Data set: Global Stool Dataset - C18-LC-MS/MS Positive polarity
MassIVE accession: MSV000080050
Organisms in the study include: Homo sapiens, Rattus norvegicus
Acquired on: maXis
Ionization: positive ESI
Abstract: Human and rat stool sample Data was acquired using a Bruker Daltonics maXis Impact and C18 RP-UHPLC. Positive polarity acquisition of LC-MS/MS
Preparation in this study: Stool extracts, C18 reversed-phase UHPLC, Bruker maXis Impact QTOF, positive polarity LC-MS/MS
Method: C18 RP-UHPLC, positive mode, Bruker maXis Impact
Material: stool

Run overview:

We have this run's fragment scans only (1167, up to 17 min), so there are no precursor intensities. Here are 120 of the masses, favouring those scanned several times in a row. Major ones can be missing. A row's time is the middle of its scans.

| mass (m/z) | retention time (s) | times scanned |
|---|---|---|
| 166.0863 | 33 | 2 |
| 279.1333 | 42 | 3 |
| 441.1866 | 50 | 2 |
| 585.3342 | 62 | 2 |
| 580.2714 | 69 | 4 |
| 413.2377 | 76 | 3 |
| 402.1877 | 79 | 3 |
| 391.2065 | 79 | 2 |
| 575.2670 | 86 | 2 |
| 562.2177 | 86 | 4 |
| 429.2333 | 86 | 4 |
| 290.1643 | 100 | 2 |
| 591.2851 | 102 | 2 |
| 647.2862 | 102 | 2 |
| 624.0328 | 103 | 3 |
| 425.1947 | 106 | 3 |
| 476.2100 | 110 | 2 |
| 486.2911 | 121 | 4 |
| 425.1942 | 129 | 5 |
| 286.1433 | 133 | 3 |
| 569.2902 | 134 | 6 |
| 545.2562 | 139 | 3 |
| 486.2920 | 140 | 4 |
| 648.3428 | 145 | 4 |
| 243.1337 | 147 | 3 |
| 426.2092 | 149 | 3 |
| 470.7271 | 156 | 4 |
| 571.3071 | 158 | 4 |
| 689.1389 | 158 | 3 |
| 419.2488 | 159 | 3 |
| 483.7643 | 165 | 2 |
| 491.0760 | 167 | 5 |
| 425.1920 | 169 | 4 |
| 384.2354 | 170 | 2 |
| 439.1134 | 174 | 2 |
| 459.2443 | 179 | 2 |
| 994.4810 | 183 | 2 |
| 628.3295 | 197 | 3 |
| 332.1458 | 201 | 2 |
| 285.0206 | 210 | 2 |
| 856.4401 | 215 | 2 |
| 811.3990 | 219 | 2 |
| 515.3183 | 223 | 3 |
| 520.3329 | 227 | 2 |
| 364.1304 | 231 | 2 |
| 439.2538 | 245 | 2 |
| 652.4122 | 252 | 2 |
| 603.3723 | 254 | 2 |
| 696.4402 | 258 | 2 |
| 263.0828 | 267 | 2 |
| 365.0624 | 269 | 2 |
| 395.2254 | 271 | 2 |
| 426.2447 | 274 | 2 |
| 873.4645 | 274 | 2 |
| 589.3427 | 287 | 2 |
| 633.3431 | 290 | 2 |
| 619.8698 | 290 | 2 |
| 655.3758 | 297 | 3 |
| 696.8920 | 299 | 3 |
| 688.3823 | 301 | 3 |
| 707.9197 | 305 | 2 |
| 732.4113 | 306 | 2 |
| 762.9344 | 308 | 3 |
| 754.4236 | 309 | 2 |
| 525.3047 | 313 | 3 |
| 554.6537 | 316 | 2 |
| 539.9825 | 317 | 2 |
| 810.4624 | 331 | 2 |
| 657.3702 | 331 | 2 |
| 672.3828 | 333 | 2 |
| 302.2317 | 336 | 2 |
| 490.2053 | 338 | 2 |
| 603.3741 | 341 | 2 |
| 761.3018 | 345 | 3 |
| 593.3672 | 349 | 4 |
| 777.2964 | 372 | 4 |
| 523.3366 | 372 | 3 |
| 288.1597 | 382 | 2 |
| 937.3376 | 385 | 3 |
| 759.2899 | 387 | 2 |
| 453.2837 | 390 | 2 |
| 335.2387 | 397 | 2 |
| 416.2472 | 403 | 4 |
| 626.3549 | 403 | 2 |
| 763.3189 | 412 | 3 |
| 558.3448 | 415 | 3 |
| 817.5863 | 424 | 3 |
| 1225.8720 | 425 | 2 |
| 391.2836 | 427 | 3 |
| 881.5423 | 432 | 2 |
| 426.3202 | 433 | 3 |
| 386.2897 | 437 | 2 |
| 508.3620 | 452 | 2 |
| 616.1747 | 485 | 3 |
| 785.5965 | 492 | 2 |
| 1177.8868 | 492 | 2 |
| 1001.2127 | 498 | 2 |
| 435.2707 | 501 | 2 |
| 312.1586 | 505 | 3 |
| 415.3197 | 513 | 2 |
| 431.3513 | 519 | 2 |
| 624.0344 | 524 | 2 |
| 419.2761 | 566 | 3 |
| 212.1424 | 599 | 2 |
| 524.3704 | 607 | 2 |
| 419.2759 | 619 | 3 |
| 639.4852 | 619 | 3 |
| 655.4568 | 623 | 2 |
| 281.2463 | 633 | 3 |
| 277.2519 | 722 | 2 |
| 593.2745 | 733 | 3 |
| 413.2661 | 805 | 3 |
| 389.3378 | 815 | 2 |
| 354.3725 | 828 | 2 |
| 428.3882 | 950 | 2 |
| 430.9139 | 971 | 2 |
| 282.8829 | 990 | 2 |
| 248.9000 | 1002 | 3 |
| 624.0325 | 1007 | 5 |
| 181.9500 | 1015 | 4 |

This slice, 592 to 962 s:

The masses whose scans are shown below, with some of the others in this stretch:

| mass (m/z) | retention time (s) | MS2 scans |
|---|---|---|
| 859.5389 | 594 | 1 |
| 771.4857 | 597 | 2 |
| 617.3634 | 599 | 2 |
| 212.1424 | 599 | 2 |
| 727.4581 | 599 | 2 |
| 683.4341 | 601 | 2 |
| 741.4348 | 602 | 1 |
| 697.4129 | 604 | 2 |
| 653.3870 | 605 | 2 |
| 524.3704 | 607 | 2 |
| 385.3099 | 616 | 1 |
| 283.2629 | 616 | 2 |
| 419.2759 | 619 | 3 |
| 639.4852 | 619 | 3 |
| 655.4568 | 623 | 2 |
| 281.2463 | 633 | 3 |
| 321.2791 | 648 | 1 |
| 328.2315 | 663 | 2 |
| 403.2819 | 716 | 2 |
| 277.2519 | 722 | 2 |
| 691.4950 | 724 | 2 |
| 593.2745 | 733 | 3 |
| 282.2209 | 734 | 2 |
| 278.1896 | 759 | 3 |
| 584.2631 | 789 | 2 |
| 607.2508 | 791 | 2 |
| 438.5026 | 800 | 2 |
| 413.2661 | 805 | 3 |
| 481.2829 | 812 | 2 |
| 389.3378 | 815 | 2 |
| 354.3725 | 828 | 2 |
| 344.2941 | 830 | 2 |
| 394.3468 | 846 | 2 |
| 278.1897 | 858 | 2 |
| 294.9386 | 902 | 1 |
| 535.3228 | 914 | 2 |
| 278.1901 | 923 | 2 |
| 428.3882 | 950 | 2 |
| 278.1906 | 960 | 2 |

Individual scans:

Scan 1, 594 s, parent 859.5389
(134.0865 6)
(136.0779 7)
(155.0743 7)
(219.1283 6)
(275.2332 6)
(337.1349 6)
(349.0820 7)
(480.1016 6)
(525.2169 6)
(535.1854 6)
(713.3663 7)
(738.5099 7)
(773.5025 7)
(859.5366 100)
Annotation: Best ion formula, uncertain: C43H80NaO15+. This ion alone may not settle the call.

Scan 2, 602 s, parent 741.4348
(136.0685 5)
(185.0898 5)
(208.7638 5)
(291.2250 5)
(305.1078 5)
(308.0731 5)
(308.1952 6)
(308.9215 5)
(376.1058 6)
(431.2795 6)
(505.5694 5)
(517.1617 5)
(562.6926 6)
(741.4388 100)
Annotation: Best ion formula, uncertain: C37H66NaO13+. This ion alone may not settle the call.

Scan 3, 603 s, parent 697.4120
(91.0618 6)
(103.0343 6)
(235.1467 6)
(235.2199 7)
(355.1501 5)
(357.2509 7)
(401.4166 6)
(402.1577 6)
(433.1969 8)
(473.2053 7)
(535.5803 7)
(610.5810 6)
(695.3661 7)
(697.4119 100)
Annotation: Composition C35H62NaO12+; not identified further. This ion alone may not settle the call.

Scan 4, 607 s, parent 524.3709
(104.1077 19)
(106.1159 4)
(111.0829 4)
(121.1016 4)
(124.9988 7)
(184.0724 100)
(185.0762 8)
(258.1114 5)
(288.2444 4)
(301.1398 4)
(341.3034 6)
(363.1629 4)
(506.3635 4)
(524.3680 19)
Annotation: LPC 18:0, C26H54NO7P, [M+H]+; lysophosphatidylcholine by its class-specific fragments. The spectrum gives chain length, not branching or attachment site.
Peaks: m/z 104.1077 C5H14NO+; m/z 121.1016 C9H13+; m/z 124.9988 C2H6O4P+; m/z 184.0724 C5H15NO4P+; m/z 301.1398 C11H26O7P+; m/z 341.3034 C21H41O3+; m/z 524.3680 C26H55NO7P+ precursor

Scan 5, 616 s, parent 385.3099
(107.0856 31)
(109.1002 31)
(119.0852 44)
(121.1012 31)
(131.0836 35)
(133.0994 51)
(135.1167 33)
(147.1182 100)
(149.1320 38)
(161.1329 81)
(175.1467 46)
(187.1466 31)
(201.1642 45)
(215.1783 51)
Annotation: Composition C26H41O2+; not identified further.

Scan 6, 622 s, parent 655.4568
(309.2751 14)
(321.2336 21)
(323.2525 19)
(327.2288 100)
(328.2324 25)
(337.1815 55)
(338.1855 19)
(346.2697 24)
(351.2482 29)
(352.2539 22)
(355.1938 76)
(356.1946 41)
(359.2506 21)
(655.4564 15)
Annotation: No confident match or formula.

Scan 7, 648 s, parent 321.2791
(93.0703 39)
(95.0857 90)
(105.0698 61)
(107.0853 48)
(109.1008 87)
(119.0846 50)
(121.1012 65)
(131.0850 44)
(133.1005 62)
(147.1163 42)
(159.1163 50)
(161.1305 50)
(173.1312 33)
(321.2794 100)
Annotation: [M+H]+ of C21H36O2; probably pregnanediol, CC(O)C1CCC2C3CCC4CC(O)CCC4(C)C3CCC12C or a near isomer.
Possible structures for C21H36O2 [M+H]+ (probability): 0.48 pregnanediol, CC(O)C1CCC2C3CCC4CC(O)CCC4(C)C3CCC12C; 0.25 bolasterone m, CC1CC2CC(O)CCC2(C)C2CCC3(C)C(CCC3(C)O)C12; 0.04 COC1CCC2(C)C(CCC3C2CCC2(C)C3CCC2(C)O)C1; 0.04 CC1(O)CCC2(C)C(CCC3C2CCC2(C)C3CCC2(C)O)C1; 0.19 something else
Peaks: m/z 93.0703 C7H9+; m/z 95.0857 C7H11+; m/z 105.0698 C8H9+; m/z 107.0853 C8H11+; m/z 109.1008 C8H13+; m/z 119.0846 C9H11+; m/z 121.1012 C9H13+; m/z 131.0850 C10H11+; m/z 133.1005 C10H13+; m/z 147.1163 C11H15+; m/z 159.1163 C12H15+; m/z 173.1312 C13H17+; m/z 321.2794 C21H37O2+ precursor

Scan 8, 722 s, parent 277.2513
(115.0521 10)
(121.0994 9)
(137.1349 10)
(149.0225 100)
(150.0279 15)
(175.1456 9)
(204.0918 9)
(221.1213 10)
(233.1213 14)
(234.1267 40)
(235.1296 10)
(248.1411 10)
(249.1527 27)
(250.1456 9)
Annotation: Best ion formula, uncertain: C19H33O+. This scan alone may not settle the call. Much of the strong signal is not assigned to this ion.

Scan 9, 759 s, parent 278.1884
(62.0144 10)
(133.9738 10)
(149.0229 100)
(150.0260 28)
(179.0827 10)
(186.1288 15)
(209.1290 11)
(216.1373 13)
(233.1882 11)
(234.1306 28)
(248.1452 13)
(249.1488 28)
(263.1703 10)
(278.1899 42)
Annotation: Best ion formula, uncertain: C20H24N+. This scan alone may not settle the call. Much of the strong signal is not assigned to this ion.

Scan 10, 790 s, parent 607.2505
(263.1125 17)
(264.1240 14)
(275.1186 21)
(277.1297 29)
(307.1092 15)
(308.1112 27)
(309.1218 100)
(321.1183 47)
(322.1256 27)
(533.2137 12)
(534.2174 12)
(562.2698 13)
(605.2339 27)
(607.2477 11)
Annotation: Best ion formula, uncertain: C35H35N4O6+. This scan alone may not settle the call.
Peaks: m/z 263.1125 C12H15N4O3+; m/z 264.1240 C17H16N2O+•; m/z 275.1186 C18H15N2O+; m/z 277.1297 C13H17N4O3+; m/z 307.1092 C21H13N3+•; m/z 308.1112 C15H18NO6+; m/z 309.1218 C18H17N2O3+; m/z 321.1183 C14H17N4O5+; m/z 322.1256 C14H18N4O5+•; m/z 607.2477 C35H35N4O6+ precursor

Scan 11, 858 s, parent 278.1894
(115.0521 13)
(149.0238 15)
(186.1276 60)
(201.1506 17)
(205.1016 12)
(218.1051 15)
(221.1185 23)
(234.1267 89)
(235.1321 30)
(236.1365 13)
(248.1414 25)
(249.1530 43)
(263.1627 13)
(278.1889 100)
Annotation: Composition C20H24N+; not identified further.

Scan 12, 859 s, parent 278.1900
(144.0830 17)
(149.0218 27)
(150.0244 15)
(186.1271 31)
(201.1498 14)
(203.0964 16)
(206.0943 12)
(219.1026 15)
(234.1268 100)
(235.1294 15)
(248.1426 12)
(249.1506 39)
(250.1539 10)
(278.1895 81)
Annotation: Composition C20H24N+; not identified further.
Peaks: m/z 186.1271 C13H16N+ (loss of C7H8); m/z 201.1498 C14H19N+•; m/z 234.1268 C17H16N+ (loss of C3H8); m/z 248.1426 C18H18N+ (loss of C2H6); m/z 249.1506 C18H19N+•; m/z 278.1895 C20H24N+ precursor

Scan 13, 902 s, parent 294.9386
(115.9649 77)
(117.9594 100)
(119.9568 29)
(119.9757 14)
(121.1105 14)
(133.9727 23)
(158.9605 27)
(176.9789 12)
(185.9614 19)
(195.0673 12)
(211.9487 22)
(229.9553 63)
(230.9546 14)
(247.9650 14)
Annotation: Reads as salt cluster ion.

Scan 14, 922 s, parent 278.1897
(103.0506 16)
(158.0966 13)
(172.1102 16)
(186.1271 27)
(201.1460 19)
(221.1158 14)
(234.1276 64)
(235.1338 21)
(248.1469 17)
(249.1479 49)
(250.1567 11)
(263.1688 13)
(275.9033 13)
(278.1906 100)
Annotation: Composition C20H24N+; not identified further.

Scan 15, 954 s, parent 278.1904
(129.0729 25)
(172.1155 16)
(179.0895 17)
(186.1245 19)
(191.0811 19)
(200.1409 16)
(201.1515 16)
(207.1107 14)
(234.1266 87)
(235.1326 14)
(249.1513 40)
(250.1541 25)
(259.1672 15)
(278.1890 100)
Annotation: Composition C20H24N+; not identified further. Much of the strong signal is not assigned to this ion.

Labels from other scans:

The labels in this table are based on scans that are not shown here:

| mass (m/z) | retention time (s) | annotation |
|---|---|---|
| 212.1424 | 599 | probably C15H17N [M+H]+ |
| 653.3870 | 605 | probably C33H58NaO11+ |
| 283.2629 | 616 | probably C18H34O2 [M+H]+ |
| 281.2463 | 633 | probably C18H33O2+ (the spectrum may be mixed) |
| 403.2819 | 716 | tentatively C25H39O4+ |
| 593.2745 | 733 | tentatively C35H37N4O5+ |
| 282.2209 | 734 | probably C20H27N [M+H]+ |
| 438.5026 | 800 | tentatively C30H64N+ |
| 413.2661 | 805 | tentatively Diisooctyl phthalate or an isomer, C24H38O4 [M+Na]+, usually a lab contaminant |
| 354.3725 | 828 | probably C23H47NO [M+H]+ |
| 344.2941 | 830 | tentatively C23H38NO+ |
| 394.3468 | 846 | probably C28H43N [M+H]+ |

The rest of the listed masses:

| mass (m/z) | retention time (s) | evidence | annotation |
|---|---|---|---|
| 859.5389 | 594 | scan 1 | tentatively C43H80NaO15+, in a PEG-type series, so probably a contaminant |
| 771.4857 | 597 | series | likely a PEG-type polymer or detergent, in a series 44.026 Da apart in neutral mass |
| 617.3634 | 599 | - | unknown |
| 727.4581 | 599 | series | likely a PEG-type polymer or detergent, in a series 44.026 Da apart in neutral mass |
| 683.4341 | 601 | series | likely a PEG-type polymer or detergent, in a series 44.026 Da apart in neutral mass |
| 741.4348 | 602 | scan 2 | tentatively C37H66NaO13+ |
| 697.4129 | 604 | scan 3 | probably C35H62NaO12+ |
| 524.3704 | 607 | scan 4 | LPC 18:0, C26H54NO7P [M+H]+ |
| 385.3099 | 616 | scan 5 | probably C26H41O2+ |
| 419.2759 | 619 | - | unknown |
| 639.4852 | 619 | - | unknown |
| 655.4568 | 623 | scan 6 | unknown |
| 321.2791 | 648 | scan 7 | likely pregnanediol or an isomer, C21H36O2 [M+H]+ |
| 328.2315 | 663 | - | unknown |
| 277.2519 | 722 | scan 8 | tentatively C19H33O+ (the spectrum may be mixed) |
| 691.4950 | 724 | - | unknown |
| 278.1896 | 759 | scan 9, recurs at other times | tentatively C20H24N+ (the spectrum may be mixed) (perhaps background, or a peak's tail) |
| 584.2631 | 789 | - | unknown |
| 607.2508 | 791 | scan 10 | tentatively C35H35N4O6+ |
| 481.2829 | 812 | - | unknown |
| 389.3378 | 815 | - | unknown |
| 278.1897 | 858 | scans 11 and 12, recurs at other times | probably C20H24N+ (perhaps background, or a peak's tail) |
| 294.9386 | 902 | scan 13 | probably a salt cluster ion |
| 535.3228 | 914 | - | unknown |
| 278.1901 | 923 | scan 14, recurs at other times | probably C20H24N+ (perhaps background, or a peak's tail) |
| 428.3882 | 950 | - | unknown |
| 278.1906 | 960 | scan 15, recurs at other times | probably C20H24N+ (the spectrum may be mixed) (perhaps background, or a peak's tail) |